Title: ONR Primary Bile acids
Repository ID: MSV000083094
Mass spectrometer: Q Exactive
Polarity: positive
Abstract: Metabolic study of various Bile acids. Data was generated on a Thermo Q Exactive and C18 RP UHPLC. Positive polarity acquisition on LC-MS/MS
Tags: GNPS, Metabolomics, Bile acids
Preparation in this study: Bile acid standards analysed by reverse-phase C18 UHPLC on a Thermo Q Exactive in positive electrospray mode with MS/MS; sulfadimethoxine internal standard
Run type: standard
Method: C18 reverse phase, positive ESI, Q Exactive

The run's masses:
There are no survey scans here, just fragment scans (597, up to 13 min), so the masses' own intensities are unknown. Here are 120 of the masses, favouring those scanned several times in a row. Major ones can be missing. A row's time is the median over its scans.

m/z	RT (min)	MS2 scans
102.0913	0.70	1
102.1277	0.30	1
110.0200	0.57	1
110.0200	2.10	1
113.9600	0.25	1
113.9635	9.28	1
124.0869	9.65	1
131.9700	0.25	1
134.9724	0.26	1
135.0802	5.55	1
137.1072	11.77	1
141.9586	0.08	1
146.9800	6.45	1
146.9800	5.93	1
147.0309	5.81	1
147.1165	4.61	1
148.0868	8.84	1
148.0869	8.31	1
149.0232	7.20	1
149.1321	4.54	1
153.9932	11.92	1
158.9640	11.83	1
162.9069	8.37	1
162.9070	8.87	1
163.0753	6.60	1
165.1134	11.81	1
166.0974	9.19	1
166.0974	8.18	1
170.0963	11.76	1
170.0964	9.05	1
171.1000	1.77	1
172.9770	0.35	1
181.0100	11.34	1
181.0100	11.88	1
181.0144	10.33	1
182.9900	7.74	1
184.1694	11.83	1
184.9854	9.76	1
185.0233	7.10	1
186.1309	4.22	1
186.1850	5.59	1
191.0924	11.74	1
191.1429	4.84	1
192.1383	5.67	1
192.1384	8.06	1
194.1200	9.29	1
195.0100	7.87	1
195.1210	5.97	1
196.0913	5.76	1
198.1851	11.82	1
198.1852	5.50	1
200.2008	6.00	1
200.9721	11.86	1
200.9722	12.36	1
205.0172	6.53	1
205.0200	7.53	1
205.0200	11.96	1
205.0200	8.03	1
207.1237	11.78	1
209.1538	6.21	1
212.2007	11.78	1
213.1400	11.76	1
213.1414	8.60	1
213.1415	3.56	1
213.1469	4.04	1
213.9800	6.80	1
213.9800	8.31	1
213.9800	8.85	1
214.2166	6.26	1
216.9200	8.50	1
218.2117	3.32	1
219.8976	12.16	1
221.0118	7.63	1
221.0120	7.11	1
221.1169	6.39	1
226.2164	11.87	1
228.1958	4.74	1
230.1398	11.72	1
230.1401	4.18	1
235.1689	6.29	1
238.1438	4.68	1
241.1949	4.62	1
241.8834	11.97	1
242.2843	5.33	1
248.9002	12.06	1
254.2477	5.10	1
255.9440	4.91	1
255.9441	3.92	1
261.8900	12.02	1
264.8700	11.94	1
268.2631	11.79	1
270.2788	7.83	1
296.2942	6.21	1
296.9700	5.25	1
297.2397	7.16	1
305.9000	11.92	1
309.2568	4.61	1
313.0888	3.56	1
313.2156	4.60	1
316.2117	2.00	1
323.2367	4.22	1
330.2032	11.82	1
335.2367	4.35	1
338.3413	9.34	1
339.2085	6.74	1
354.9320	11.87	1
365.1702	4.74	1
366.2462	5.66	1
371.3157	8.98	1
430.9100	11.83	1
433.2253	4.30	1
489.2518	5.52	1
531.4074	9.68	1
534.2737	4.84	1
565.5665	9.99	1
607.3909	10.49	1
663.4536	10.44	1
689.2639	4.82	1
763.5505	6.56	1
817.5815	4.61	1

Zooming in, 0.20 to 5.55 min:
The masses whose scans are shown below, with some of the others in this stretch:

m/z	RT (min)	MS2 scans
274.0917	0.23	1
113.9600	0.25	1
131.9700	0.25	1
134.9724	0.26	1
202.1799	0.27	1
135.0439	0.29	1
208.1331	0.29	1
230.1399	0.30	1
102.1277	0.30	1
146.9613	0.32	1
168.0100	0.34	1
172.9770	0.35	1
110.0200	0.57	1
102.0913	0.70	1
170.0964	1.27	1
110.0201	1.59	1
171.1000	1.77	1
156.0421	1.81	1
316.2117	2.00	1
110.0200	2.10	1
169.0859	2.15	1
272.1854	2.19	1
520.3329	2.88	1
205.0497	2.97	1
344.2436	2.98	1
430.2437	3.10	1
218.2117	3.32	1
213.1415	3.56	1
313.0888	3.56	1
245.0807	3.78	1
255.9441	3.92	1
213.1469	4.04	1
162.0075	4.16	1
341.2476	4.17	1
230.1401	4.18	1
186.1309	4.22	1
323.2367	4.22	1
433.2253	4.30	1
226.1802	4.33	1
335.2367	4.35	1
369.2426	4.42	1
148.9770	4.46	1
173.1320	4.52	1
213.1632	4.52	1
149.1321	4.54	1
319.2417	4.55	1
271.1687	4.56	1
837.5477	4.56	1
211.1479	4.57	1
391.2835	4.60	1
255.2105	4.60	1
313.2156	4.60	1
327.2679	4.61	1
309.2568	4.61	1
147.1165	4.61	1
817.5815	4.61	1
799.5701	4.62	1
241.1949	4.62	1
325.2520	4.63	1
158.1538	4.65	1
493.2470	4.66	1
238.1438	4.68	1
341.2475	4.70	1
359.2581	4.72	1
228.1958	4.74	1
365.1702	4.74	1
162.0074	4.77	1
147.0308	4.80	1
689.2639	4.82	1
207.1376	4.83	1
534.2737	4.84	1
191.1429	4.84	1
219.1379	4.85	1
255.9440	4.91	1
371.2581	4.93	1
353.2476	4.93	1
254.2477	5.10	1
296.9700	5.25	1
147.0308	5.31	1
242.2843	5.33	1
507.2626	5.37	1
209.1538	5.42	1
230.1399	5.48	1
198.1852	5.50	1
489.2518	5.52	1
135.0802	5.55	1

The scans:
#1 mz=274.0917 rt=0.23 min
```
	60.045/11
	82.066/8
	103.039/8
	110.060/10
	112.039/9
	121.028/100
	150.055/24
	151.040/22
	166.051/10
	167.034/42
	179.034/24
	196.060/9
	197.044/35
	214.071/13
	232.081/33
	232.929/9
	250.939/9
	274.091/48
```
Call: Ion formula C11H16NO7+; adduct and structure open. Likely class: Organooxygen compounds.
Peak formulas, by exact mass: 60.045 = C2H6NO+ | 82.066 = C5H8N+ | 103.039 = C4H7O3+ | 110.060 = C6H8NO+ | 112.039 = C5H6NO2+ | 121.028 = C7H5O2+ | 150.055 = C8H8NO2+ | 151.040 = C8H7O3+ | 166.051 = C8H8NO3+ | 167.034 = C8H7O4+ | 179.034 = C9H7O4+ | 196.060 = C9H10NO4+ loss of C2H6O3 | 197.044 = C9H9O5+ loss of C2H7NO2 | 214.071 = C9H12NO5+ loss of C2H4O2 | 232.081 = C9H14NO6+ loss of C2H2O | 274.091 = C11H16NO7+ (precursor)

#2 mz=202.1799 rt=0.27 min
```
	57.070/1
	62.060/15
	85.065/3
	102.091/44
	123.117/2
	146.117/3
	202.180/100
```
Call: Neutral formula C11H23NO2 ([M+H]+); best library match 4-Hydroxy-1-(2-hydroxyethyl)-2,2,6,6-tetramethylpiperidine, SMILES CC1(C)CC(O)CC(C)(C)N1CCO.
Peak formulas, by exact mass: 62.060 = C2H8NO+ | 85.065 = C5H9O+ | 102.091 = C5H12NO+ | 123.117 = C9H15+ | 146.117 = C7H16NO2+ loss of C4H8 | 202.180 = C11H24NO2+ (precursor)

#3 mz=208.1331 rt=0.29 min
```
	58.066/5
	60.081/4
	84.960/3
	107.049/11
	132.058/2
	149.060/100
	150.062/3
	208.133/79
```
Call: Ion formula C12H18NO2+; adduct and structure open.
Peak formulas, by exact mass: 58.066 = C3H8N+ | 60.081 = C3H10N+ | 107.049 = C7H7O+ | 149.060 = C9H9O2+ loss of C3H9N | 208.133 = C12H18NO2+ (precursor)

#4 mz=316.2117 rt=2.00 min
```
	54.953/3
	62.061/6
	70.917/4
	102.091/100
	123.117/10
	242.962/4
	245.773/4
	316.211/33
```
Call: C16H30NO5+; most likely C16H29NO5 as [M+H]+. No structure assigned. Likely class: Fatty Acyls.
Peak formulas, by exact mass: 62.061 = C2H8NO+ | 102.091 = C5H12NO+ | 123.117 = C9H15+ | 316.211 = C16H30NO5+ (precursor)
Candidates for C16H29NO5 [M+H]+, with the chance of each: COC(=O)CCC(=O)OCCN1C(C)(C)CC(O)CC1(C)C 0.10 | CC1(C)CC(OC(=O)CCCC(=O)O)CC(C)(C)N1CCO (in silico) 0.04 | COC(=O)CCC(=O)OC1CC(C)(C)N(CCO)C(C)(C)C1 (in silico) 0.04 | other 0.82

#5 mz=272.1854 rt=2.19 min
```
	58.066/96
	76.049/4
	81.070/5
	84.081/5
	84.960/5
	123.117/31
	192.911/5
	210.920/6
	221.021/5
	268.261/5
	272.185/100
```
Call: C14H26NO4+; most likely C14H25NO4 as [M+H]+. No structure assigned. Likely class: Fatty Acyls.
Peak formulas, by exact mass: 58.066 = C3H8N+ | 81.070 = C6H9+ | 84.081 = C5H10N+ | 123.117 = C9H15+ | 272.185 = C14H26NO4+ (precursor)
Candidates for C14H25NO4 [M+H]+, with the chance of each: COC(=O)CCC(=O)OC1CC(C)(C)NC(C)(C)C1 0.25 | CC1(C)CC(OC(=O)CCCC(=O)O)CC(C)(C)N1 0.23 | CC(CC(=O)OC1CC(C)(C)NC(C)(C)C1)C(=O)O 0.04 | other 0.48

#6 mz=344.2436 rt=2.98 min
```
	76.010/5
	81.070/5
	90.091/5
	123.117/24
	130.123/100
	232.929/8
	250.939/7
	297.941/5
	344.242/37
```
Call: C18H34NO5+; most likely C18H33NO5 as [M+H]+. No structure assigned.
Peak formulas, by exact mass: 81.070 = C6H9+ | 90.091 = C4H12NO+ | 123.117 = C9H15+ | 130.123 = C7H16NO+ | 344.242 = C18H34NO5+ (precursor)

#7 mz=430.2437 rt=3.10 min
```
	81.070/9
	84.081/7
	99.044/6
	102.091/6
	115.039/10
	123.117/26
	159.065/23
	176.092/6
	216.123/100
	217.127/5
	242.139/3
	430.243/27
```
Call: Ion formula C21H36NO8+; adduct and structure open. Likely class: Carboxylic acids and derivatives.
Peak formulas, by exact mass: 81.070 = C6H9+ | 84.081 = C5H10N+ | 99.044 = C5H7O2+ | 102.091 = C5H12NO+ | 115.039 = C5H7O3+ | 123.117 = C9H15+ | 159.065 = C7H11O4+ | 176.092 = C7H14NO4+ | 216.123 = C10H18NO4+ | 430.243 = C21H36NO8+ (precursor)

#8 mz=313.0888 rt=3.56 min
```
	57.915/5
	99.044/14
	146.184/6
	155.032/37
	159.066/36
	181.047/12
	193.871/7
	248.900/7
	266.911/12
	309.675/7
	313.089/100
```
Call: C12H18NaO8+; most likely C12H18O8 as [M+Na]+. No structure assigned.
Peak formulas, by exact mass: 99.044 = C5H7O2+ | 155.032 = C5H8NaO4+ | 159.066 = C7H11O4+ | 181.047 = C7H10NaO4+ | 313.089 = C12H18NaO8+ (precursor)
Candidates for C12H18O8 [M+Na]+, with the chance of each: COC(=O)CCC(=O)OCCOC(=O)CCC(=O)OC 0.17 | 2-(2-acetyloxypropanoyloxy)ethyl 2-acetyloxypropanoate, CC(=O)OC(C)C(=O)OCCOC(=O)C(C)OC(C)=O 0.11 | 2,3-diacetyloxypropyl 2-acetyloxypropanoate, CC(=O)OCC(COC(=O)C(C)OC(C)=O)OC(C)=O 0.10 | 2-(3-acetyloxypropanoyloxy)ethyl 3-acetyloxypropanoate, CC(=O)OCCC(=O)OCCOC(=O)CCOC(C)=O 0.09 | other 0.53

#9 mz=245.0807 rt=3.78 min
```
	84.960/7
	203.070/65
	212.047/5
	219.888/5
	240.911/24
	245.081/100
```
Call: C14H13O4+; most likely C14H12O4 as [M+H]+. No structure assigned.
Peak formulas, by exact mass: 203.070 = C12H11O3+ loss of C2H2O | 245.081 = C14H13O4+ (precursor)

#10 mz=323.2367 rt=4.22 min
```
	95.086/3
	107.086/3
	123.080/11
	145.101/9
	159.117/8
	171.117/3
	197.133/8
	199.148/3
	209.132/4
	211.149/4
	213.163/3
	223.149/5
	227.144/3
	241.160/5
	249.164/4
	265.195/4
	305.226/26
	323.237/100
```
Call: Ion formula C23H31O+; adduct and structure open. Likely class: Steroids and steroid derivatives.
Peak formulas, by exact mass: 95.086 = C7H11+ | 107.086 = C8H11+ | 123.080 = C8H11O+ | 145.101 = C11H13+ | 159.117 = C12H15+ | 171.117 = C13H15+ | 197.133 = C15H17+ | 199.148 = C15H19+ | 209.132 = C16H17+ | 211.149 = C16H19+ | 213.163 = C16H21+ | 223.149 = C17H19+ | 241.160 = C17H21O+ loss of C6H10 | 249.164 = C19H21+ loss of C4H10O | 265.195 = C20H25+ loss of C3H6O | 305.226 = C23H29+ loss of H2O | 323.237 = C23H31O+ (precursor)

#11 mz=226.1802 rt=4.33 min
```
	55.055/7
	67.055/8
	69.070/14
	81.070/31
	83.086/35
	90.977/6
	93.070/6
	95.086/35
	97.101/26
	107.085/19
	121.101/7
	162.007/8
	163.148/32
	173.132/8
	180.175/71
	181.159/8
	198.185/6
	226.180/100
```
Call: Ion formula C13H24NO2+; adduct and structure open.
Peak formulas, by exact mass: 55.055 = C4H7+ | 67.055 = C5H7+ | 69.070 = C5H9+ | 81.070 = C6H9+ | 83.086 = C6H11+ | 93.070 = C7H9+ | 95.086 = C7H11+ | 97.101 = C7H13+ | 107.085 = C8H11+ | 121.101 = C9H13+ | 163.148 = C12H19+ loss of CH5NO2 | 173.132 = C13H17+ loss of 2 H2O + NH3 | 180.175 = C12H22N+ loss of CH2O2 | 181.159 = C12H21O+ loss of CH3NO | 198.185 = C12H24NO+ loss of CO | 226.180 = C13H24NO2+ (precursor)

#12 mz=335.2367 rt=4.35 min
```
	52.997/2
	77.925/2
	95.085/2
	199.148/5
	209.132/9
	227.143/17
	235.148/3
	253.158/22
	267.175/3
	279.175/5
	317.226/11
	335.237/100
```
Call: Ion formula probably C24H31O+.
Peak formulas, by exact mass: 95.085 = C7H11+ | 199.148 = C15H19+ | 209.132 = C16H17+ | 227.143 = C16H19O+ | 235.148 = C18H19+ | 253.158 = C18H21O+ loss of C6H10 | 267.175 = C19H23O+ loss of C5H8 | 279.175 = C20H23O+ loss of C4H8 | 317.226 = C24H29+ loss of H2O | 335.237 = C24H31O+ (precursor)

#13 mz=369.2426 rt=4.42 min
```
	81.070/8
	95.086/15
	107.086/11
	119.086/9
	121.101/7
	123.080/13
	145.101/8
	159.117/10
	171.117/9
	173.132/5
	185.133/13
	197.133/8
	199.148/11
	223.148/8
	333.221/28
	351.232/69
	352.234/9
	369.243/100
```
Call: Ion formula C24H33O3+; adduct and structure open.
Peak formulas, by exact mass: 81.070 = C6H9+ | 95.086 = C7H11+ | 107.086 = C8H11+ | 119.086 = C9H11+ | 121.101 = C9H13+ | 123.080 = C8H11O+ | 145.101 = C11H13+ | 159.117 = C12H15+ | 171.117 = C13H15+ | 173.132 = C13H17+ | 185.133 = C14H17+ | 197.133 = C15H17+ | 199.148 = C15H19+ | 223.148 = C17H19+ | 333.221 = C24H29O+ loss of 2 H2O | 351.232 = C24H31O2+ loss of H2O | 369.243 = C24H33O3+ (precursor)

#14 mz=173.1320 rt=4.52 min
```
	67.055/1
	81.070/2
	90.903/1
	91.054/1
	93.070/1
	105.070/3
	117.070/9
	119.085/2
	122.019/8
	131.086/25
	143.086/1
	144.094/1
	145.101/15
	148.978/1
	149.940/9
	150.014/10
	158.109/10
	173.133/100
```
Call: Ion formula C13H17+; adduct and structure open.
Peak formulas, by exact mass: 67.055 = C5H7+ | 81.070 = C6H9+ loss of C7H8 | 91.054 = C7H7+ loss of C6H10 | 93.070 = C7H9+ loss of C6H8 | 105.070 = C8H9+ loss of C5H8 | 117.070 = C9H9+ loss of C4H8 | 119.085 = C9H11+ loss of C4H6 | 131.086 = C10H11+ loss of C3H6 | 143.086 = C11H11+ loss of C2H6 | 145.101 = C11H13+ loss of C2H4 | 158.109 = C12H14+• | 173.133 = C13H17+ (precursor)
Candidates, with the chance of each: 4,6,7-trimethyl-1,2,3,4-tetrahydronaphthalen-1-ol, Cc1cc2c(cc1C)C(O)CCC2C as [M+H-H2O]+ 0.05 | 2,2,4,7-tetramethyl-1,3-dihydroinden-1-ol, Cc1ccc(C)c2c1CC(C)(C)C2O as [M+H-H2O]+ 0.04 | 1,1,6-Trimethyl-1,2-dihydronaphthalene, Cc1ccc2c(c1)C=CCC2(C)C as [M+H]+ 0.03 | other 0.88

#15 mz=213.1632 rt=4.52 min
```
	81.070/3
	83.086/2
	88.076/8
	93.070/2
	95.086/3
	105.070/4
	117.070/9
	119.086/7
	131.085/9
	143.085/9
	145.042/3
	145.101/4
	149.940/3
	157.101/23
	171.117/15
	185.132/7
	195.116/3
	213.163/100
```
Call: Ion formula C16H21+; adduct and structure open.
Peak formulas, by exact mass: 81.070 = C6H9+ | 83.086 = C6H11+ | 93.070 = C7H9+ | 95.086 = C7H11+ | 105.070 = C8H9+ | 117.070 = C9H9+ loss of C7H12 | 119.086 = C9H11+ loss of C7H10 | 131.085 = C10H11+ loss of C6H10 | 143.085 = C11H11+ loss of C5H10 | 145.101 = C11H13+ loss of C5H8 | 157.101 = C12H13+ loss of C4H8 | 171.117 = C13H15+ loss of C3H6 | 185.132 = C14H17+ loss of C2H4 | 213.163 = C16H21+ (precursor)

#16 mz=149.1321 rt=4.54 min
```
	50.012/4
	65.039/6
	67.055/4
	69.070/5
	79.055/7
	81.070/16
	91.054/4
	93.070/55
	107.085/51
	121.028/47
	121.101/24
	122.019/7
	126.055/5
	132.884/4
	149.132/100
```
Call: Ion formula C11H17+; adduct and structure open.
Peak formulas, by exact mass: 65.039 = C5H5+ loss of C6H12 | 67.055 = C5H7+ loss of C6H10 | 69.070 = C5H9+ loss of C6H8 | 79.055 = C6H7+ loss of C5H10 | 81.070 = C6H9+ loss of C5H8 | 91.054 = C7H7+ loss of C4H10 | 93.070 = C7H9+ loss of C4H8 | 107.085 = C8H11+ loss of C3H6 | 121.101 = C9H13+ loss of C2H4 | 149.132 = C11H17+ (precursor)

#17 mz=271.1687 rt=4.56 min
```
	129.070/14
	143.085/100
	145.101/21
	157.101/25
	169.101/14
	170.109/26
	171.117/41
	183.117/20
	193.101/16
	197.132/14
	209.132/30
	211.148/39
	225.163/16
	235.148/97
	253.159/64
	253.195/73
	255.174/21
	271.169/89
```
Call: Ion formula C18H23O2+; adduct and structure open.
Peak formulas, by exact mass: 129.070 = C10H9+ | 143.085 = C11H11+ | 145.101 = C11H13+ | 157.101 = C12H13+ | 169.101 = C13H13+ | 170.109 = C13H14+• | 171.117 = C13H15+ | 183.117 = C14H15+ loss of C4H8O2 | 193.101 = C15H13+ | 197.132 = C15H17+ loss of C3H6O2 | 209.132 = C16H17+ loss of C2H6O2 | 211.148 = C16H19+ loss of C2H4O2 | 225.163 = C17H21+ loss of CH2O2 | 235.148 = C18H19+ loss of 2 H2O | 253.159 = C18H21O+ loss of H2O | 271.169 = C18H23O2+ (precursor)

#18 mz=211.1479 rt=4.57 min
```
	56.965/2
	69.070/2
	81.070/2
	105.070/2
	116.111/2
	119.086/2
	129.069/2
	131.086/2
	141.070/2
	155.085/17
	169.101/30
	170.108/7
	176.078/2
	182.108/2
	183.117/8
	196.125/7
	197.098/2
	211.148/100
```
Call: Ion formula C16H19+; adduct and structure open.
Peak formulas, by exact mass: 69.070 = C5H9+ | 81.070 = C6H9+ | 105.070 = C8H9+ | 119.086 = C9H11+ loss of C7H8 | 129.069 = C10H9+ loss of C6H10 | 131.086 = C10H11+ loss of C6H8 | 141.070 = C11H9+ loss of C5H10 | 155.085 = C12H11+ loss of C4H8 | 169.101 = C13H13+ loss of C3H6 | 183.117 = C14H15+ loss of C2H4 | 196.125 = C15H16+• | 211.148 = C16H19+ (precursor)

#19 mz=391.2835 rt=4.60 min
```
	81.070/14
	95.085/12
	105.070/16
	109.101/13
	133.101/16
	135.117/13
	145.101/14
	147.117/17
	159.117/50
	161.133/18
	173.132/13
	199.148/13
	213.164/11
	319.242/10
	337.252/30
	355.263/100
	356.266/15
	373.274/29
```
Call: C24H39O4+; most likely C24H38O4 as [M+H]+. No structure assigned. Likely class: Steroids and steroid derivatives.
Peak formulas, by exact mass: 81.070 = C6H9+ | 95.085 = C7H11+ | 105.070 = C8H9+ | 109.101 = C8H13+ | 133.101 = C10H13+ | 135.117 = C10H15+ | 145.101 = C11H13+ | 147.117 = C11H15+ | 159.117 = C12H15+ | 161.133 = C12H17+ | 173.132 = C13H17+ | 199.148 = C15H19+ | 213.164 = C16H21+ | 319.242 = C24H31+ | 337.252 = C24H33O+ loss of 3 H2O | 355.263 = C24H35O2+ loss of 2 H2O | 373.274 = C24H37O3+ loss of H2O
Candidates for C24H38O4 [M+H]+, with the chance of each: CC(CCC(=O)O)C1CCC2C3CC(=O)C4CC(O)CCC4(C)C3CCC12C 0.09 | 3beta,7beta-Dihydroxychol-5-en-24-oic Acid, CC(CCC(=O)O)C1CCC2C3C(O)C=C4CC(O)CCC4(C)C3CCC12C 0.05 | other 0.86

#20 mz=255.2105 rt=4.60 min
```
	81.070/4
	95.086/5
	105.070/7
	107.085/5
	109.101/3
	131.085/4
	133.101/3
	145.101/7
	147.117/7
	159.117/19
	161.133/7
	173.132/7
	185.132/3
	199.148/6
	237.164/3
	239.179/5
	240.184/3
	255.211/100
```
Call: Ion formula C19H27+; adduct and structure open. Likely class: Steroids and steroid derivatives.
Peak formulas, by exact mass: 81.070 = C6H9+ | 95.086 = C7H11+ | 105.070 = C8H9+ | 107.085 = C8H11+ | 109.101 = C8H13+ | 131.085 = C10H11+ | 133.101 = C10H13+ | 145.101 = C11H13+ | 147.117 = C11H15+ | 159.117 = C12H15+ loss of C7H12 | 161.133 = C12H17+ loss of C7H10 | 173.132 = C13H17+ loss of C6H10 | 185.132 = C14H17+ loss of C5H10 | 199.148 = C15H19+ loss of C4H8 | 239.179 = C18H23+ loss of CH4 | 255.211 = C19H27+ (precursor)
Candidates for C19H30O2 [M+H-2H2O]+, with the chance of each: CC12C=CCC1C1C(O)CC3CC(O)CCC3(C)C1CC2 0.10 | other 0.90

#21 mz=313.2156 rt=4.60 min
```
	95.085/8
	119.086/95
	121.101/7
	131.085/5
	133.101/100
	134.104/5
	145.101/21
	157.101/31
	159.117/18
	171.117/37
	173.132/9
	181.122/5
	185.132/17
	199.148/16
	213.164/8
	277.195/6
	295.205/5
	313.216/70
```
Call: Ion formula probably C21H29O2+.
Peak formulas, by exact mass: 95.085 = C7H11+ | 119.086 = C9H11+ | 121.101 = C9H13+ | 131.085 = C10H11+ | 133.101 = C10H13+ | 145.101 = C11H13+ | 157.101 = C12H13+ | 159.117 = C12H15+ | 171.117 = C13H15+ | 173.132 = C13H17+ | 181.122 = C11H17O2+ | 185.132 = C14H17+ | 199.148 = C15H19+ | 213.164 = C16H21+ | 277.195 = C21H25+ loss of 2 H2O | 295.205 = C21H27O+ loss of H2O | 313.216 = C21H29O2+ (precursor)

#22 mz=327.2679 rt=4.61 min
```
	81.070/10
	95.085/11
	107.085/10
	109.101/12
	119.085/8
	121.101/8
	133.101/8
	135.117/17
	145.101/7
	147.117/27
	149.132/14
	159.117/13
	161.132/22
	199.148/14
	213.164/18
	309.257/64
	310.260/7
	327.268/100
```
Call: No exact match. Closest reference: Lithocholic acid, CC(CCC(=O)O)C1CCC2C3CCC4CC(O)CCC4(C)C3CCC12C ([M+H-2H2O]+ 341.2839), shifted by -14.0157 (-CH2). That gives C23H35O+. Treat the relationship as a lead only.
Peak formulas, by exact mass: 81.070 = C6H9+ | 95.085 = C7H11+ | 107.085 = C8H11+ | 109.101 = C8H13+ | 119.085 = C9H11+ | 121.101 = C9H13+ | 133.101 = C10H13+ | 135.117 = C10H15+ | 145.101 = C11H13+ | 147.117 = C11H15+ | 149.132 = C11H17+ | 159.117 = C12H15+ | 161.132 = C12H17+ | 199.148 = C15H19+ | 213.164 = C16H21+ | 309.257 = C23H33+ loss of H2O | 327.268 = C23H35O+ (precursor)

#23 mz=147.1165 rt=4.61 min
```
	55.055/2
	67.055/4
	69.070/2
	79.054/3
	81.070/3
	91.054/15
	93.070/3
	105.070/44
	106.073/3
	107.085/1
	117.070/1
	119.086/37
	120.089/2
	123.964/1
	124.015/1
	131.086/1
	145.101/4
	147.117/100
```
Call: Ion formula C11H15+; adduct and structure open.
Peak formulas, by exact mass: 55.055 = C4H7+ loss of C7H8 | 67.055 = C5H7+ loss of C6H8 | 79.054 = C6H7+ loss of C5H8 | 81.070 = C6H9+ loss of C5H6 | 91.054 = C7H7+ loss of C4H8 | 93.070 = C7H9+ loss of C4H6 | 105.070 = C8H9+ loss of C3H6 | 119.086 = C9H11+ loss of C2H4 | 147.117 = C11H15+ (precursor)

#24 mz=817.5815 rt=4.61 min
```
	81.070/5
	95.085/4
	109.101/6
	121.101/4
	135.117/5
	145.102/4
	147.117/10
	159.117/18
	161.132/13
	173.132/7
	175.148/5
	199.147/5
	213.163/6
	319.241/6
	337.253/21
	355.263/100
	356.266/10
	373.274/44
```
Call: Ion formula C48H81O10+; adduct and structure open. Likely class: Steroids and steroid derivatives.
Peak formulas, by exact mass: 81.070 = C6H9+ | 95.085 = C7H11+ | 109.101 = C8H13+ | 121.101 = C9H13+ | 135.117 = C10H15+ | 145.102 = C11H13+ | 147.117 = C11H15+ | 159.117 = C12H15+ | 161.132 = C12H17+ | 173.132 = C13H17+ | 175.148 = C13H19+ | 199.147 = C15H19+ | 213.163 = C16H21+ | 319.241 = C24H31+ | 337.253 = C24H33O+ | 355.263 = C24H35O2+ | 373.274 = C24H37O3+

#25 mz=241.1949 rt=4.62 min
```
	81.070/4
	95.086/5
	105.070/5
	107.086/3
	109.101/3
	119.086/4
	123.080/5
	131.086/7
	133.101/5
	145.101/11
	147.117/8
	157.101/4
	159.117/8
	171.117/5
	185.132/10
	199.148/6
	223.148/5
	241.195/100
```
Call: C18H25+; most likely C18H28O2 as [M+H-2H2O]+. No structure assigned.
Peak formulas, by exact mass: 81.070 = C6H9+ | 95.086 = C7H11+ | 105.070 = C8H9+ | 107.086 = C8H11+ | 109.101 = C8H13+ | 119.086 = C9H11+ | 131.086 = C10H11+ | 133.101 = C10H13+ | 145.101 = C11H13+ loss of C7H12 | 147.117 = C11H15+ loss of C7H10 | 157.101 = C12H13+ loss of C6H12 | 159.117 = C12H15+ loss of C6H10 | 171.117 = C13H15+ loss of C5H10 | 185.132 = C14H17+ loss of C4H8 | 199.148 = C15H19+ loss of C3H6 | 241.195 = C18H25+ (precursor)
Candidates, with the chance of each: 19 norandrosterone, CC12CCC3C4CCC(O)CC4CCC3C1CCC2=O as [M+H-2H2O]+ 0.26 | CC1=C2CCC3C4=C(CCC3C2CC1)CC(O)CC4 as [M+H-H2O]+ 0.08 | CC12CCC3C4=C(CCCC4)CCC3C1CCC2=O as [M+H-H2O]+ 0.03 | other 0.63

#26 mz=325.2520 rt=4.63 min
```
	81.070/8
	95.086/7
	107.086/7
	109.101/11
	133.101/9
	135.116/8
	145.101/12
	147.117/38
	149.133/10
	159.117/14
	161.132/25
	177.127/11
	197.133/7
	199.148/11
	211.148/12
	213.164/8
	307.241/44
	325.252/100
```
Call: Level 3: related to the [M+H-H2O]+ ion of pregnenolone, CC(=O)C1CCC2C3CC=C4CC(O)CCC4(C)C3CCC12C, with +C2H2 (+26.0157 Da). That gives C23H33O+. Suggests C2H2 more (two carbons and a double bond). The link is tentative.
Peak formulas, by exact mass: 81.070 = C6H9+ | 95.086 = C7H11+ | 107.086 = C8H11+ | 109.101 = C8H13+ | 133.101 = C10H13+ | 135.116 = C10H15+ | 145.101 = C11H13+ | 147.117 = C11H15+ | 149.133 = C11H17+ | 159.117 = C12H15+ | 161.132 = C12H17+ | 177.127 = C12H17O+ | 197.133 = C15H17+ | 199.148 = C15H19+ | 211.148 = C16H19+ | 213.164 = C16H21+ | 307.241 = C23H31+ loss of H2O | 325.252 = C23H33O+ (precursor)

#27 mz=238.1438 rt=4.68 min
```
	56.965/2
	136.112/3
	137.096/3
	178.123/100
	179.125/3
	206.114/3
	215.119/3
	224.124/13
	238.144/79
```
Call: Ion formula probably C13H20NO3+.
Peak formulas, by exact mass: 178.123 = C11H16NO+ loss of C2H4O2 | 238.144 = C13H20NO3+ (precursor)

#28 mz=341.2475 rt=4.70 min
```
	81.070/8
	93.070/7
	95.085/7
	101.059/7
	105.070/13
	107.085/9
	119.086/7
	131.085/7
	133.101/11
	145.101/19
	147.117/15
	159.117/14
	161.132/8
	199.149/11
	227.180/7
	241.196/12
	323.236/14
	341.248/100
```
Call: Ion formula C23H33O2+; adduct and structure open. Likely class: Steroids and steroid derivatives.
Peak formulas, by exact mass: 81.070 = C6H9+ | 93.070 = C7H9+ | 95.085 = C7H11+ | 101.059 = C5H9O2+ | 105.070 = C8H9+ | 107.085 = C8H11+ | 119.086 = C9H11+ | 131.085 = C10H11+ | 133.101 = C10H13+ | 145.101 = C11H13+ | 147.117 = C11H15+ | 159.117 = C12H15+ | 161.132 = C12H17+ | 199.149 = C15H19+ | 227.180 = C17H23+ | 241.196 = C18H25+ | 323.236 = C23H31O+ loss of H2O | 341.248 = C23H33O2+ (precursor)

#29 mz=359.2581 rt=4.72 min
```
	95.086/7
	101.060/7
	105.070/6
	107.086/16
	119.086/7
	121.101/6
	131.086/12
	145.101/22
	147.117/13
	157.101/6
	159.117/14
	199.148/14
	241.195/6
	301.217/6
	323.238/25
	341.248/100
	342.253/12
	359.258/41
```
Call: Likely Norcholic acid, CC(CC(=O)O)C1CCC2C3C(O)CC4CC(O)CCC4(C)C3CC(O)C12C (C23H38O5, [M+H-2H2O]+). Likely class: Steroids and steroid derivatives.
Peak formulas, by exact mass: 95.086 = C7H11+ | 101.060 = C5H9O2+ | 105.070 = C8H9+ | 107.086 = C8H11+ | 119.086 = C9H11+ | 121.101 = C9H13+ | 131.086 = C10H11+ | 145.101 = C11H13+ | 147.117 = C11H15+ | 157.101 = C12H13+ | 159.117 = C12H15+ | 199.148 = C15H19+ | 241.195 = C18H25+ | 301.217 = C20H29O2+ loss of C3H6O | 341.248 = C23H33O2+ loss of H2O | 359.258 = C23H35O3+ (precursor)
Candidates for C23H38O5 [M+H-2H2O]+, with the chance of each: Norcholic acid, CC(CC(=O)O)C1CCC2C3C(O)CC4CC(O)CCC4(C)C3CC(O)C12C 0.74 | Noravicholic acid, CC(CC(=O)O)C1C(O)CC2C3C(O)CC4CC(O)CCC4(C)C3CCC21C 0.05 | other 0.21

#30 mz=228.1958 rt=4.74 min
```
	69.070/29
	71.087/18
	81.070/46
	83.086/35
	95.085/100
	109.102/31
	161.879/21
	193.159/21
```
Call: Ion formula C13H26NO2+; adduct and structure open.
Peak formulas, by exact mass: 69.070 = C5H9+ | 71.087 = C5H11+ | 81.070 = C6H9+ | 83.086 = C6H11+ | 95.085 = C7H11+ | 109.102 = C8H13+ | 193.159 = C13H21O+ loss of H2O + NH3

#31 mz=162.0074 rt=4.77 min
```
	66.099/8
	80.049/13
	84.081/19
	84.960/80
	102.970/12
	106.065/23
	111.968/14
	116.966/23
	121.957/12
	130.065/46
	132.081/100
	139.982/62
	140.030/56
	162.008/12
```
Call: Unassigned.

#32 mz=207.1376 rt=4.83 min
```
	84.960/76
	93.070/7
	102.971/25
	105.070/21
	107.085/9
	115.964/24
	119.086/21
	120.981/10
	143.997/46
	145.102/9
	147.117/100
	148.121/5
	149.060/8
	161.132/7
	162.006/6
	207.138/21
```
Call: Ion formula probably C13H19O2+. The call may need more than this one scan. Much of the strong signal is not assigned to this ion.

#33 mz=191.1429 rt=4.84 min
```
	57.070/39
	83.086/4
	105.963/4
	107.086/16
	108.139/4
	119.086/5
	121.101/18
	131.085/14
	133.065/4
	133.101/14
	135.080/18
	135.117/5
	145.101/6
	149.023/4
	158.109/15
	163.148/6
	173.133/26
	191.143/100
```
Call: Ion formula C13H19O+; adduct and structure open.
Peak formulas, by exact mass: 57.070 = C4H9+ | 83.086 = C6H11+ | 107.086 = C8H11+ loss of C5H8O | 119.086 = C9H11+ loss of C4H8O | 121.101 = C9H13+ loss of C4H6O | 131.085 = C10H11+ loss of C3H8O | 133.065 = C9H9O+ loss of C4H10 | 133.101 = C10H13+ loss of C3H6O | 135.080 = C9H11O+ loss of C4H8 | 135.117 = C10H15+ loss of C3H4O | 145.101 = C11H13+ loss of C2H6O | 158.109 = C12H14+• | 163.148 = C12H19+ loss of CO | 173.133 = C13H17+ loss of H2O | 191.143 = C13H19O+ (precursor)

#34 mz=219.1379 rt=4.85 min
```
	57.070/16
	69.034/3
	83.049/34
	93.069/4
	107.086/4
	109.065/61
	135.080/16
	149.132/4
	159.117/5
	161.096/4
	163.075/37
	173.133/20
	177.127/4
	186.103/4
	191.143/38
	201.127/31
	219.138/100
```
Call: Ion formula C14H19O2+; adduct and structure open.
Peak formulas, by exact mass: 57.070 = C4H9+ | 69.034 = C4H5O+ | 83.049 = C5H7O+ | 93.069 = C7H9+ | 107.086 = C8H11+ | 109.065 = C7H9O+ | 135.080 = C9H11O+ loss of C5H8O | 149.132 = C11H17+ loss of C3H2O2 | 159.117 = C12H15+ loss of C2H4O2 | 161.096 = C11H13O+ loss of C3H6O | 163.075 = C10H11O2+ loss of C4H8 | 173.133 = C13H17+ loss of CH2O2 | 177.127 = C12H17O+ loss of C2H2O | 191.143 = C13H19O+ loss of CO | 201.127 = C14H17O+ loss of H2O | 219.138 = C14H19O2+ (precursor)

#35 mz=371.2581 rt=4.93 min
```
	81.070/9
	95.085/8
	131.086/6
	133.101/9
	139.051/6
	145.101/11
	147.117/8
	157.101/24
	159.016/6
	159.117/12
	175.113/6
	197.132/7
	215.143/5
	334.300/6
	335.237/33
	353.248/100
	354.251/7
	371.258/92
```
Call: Ion formula C24H35O3+; adduct and structure open. Likely class: Steroids and steroid derivatives.
Peak formulas, by exact mass: 81.070 = C6H9+ | 95.085 = C7H11+ | 131.086 = C10H11+ | 133.101 = C10H13+ | 145.101 = C11H13+ | 147.117 = C11H15+ | 157.101 = C12H13+ | 159.117 = C12H15+ | 175.113 = C12H15O+ | 197.132 = C15H17+ | 215.143 = C15H19O+ | 335.237 = C24H31O+ loss of 2 H2O | 353.248 = C24H33O2+ loss of H2O | 371.258 = C24H35O3+ (precursor)

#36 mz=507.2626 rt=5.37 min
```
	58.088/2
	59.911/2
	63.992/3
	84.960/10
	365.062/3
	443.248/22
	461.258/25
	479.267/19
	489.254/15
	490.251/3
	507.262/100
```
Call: Precursor loses CH2O2 to 461.258, CH2O2 + H2O to 443.248.

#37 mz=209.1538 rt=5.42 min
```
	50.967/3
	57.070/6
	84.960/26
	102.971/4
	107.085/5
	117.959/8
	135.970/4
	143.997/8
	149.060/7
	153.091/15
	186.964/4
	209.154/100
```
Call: Ion formula C13H21O2+; adduct and structure open. A better scan would help confirm this.

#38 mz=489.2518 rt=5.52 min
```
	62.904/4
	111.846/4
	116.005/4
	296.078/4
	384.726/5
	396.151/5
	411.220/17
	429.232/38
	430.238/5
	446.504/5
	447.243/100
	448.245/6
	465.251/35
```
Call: Formula candidates: C24H41O8S+ 0.17. Precursor loses C2H2O to 447.243, C2H4O2 to 429.232.

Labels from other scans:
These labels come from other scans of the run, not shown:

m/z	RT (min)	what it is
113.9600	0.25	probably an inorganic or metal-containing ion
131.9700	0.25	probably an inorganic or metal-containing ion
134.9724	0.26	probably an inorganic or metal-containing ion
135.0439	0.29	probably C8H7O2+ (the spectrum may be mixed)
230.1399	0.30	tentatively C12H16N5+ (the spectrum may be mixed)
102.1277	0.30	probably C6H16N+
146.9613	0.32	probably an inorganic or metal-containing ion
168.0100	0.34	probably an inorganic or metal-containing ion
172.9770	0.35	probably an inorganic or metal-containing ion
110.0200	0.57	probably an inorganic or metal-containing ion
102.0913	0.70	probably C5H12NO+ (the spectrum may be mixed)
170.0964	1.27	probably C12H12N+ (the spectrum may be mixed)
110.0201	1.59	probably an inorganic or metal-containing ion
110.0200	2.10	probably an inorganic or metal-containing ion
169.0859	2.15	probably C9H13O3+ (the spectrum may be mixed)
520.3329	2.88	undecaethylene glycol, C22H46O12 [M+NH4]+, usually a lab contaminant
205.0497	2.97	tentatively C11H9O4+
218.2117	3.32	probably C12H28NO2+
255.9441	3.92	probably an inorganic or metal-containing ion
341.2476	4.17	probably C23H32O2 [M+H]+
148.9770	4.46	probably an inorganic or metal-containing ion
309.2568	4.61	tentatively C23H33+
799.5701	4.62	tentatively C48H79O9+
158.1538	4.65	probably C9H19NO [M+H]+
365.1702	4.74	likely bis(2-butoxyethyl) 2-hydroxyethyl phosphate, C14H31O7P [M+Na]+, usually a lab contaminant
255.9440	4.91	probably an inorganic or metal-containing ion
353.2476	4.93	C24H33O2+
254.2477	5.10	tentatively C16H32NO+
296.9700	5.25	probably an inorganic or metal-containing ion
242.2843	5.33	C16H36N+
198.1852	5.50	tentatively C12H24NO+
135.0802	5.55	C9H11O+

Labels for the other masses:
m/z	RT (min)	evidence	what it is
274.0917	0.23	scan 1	C11H16NO7+
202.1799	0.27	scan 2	putatively 4-Hydroxy-1-(2-hydroxyethyl)-2,2,6,6-tetramethylpiperidine, C11H23NO2 [M+H]+, usually a lab contaminant
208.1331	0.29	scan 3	C12H18NO2+
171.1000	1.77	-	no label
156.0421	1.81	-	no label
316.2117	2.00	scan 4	probably C16H29NO5 [M+H]+
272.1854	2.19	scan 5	probably C14H25NO4 [M+H]+
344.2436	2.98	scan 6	probably C18H33NO5 [M+H]+
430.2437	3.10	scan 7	C21H36NO8+
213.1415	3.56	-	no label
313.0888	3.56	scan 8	probably C12H18O8 [M+Na]+
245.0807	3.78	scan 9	probably C14H12O4 [M+H]+
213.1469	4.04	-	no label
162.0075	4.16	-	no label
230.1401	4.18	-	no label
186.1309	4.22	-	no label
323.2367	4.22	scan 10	C23H31O+
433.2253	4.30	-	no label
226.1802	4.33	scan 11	C13H24NO2+
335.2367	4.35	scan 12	tentatively C24H31O+
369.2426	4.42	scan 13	C24H33O3+
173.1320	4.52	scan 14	C13H17+
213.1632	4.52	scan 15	C16H21+
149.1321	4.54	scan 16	C11H17+
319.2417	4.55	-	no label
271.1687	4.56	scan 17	C18H23O2+
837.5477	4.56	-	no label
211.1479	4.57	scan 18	C16H19+
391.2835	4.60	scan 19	probably C24H38O4 [M+H]+
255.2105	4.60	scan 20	C19H27+
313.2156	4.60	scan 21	tentatively C21H29O2+
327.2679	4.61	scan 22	C23H35O+
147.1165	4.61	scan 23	C11H15+
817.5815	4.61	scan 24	C48H81O10+
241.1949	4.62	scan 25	probably C18H28O2 [M+H-2H2O]+
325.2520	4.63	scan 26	C23H33O+
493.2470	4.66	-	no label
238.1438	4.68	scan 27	tentatively C13H20NO3+
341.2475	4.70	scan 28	C23H33O2+
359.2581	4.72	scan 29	likely Norcholic acid, C23H38O5 [M+H-2H2O]+
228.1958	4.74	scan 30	C13H26NO2+
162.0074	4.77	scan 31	no label
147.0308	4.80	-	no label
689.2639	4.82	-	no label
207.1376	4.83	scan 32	tentatively C13H19O2+ (the spectrum may be mixed)
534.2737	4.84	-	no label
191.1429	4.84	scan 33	C13H19O+
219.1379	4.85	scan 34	C14H19O2+
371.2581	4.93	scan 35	C24H35O3+
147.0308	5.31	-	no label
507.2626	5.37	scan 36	no label
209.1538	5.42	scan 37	probably C13H21O2+
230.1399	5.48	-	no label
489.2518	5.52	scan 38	no label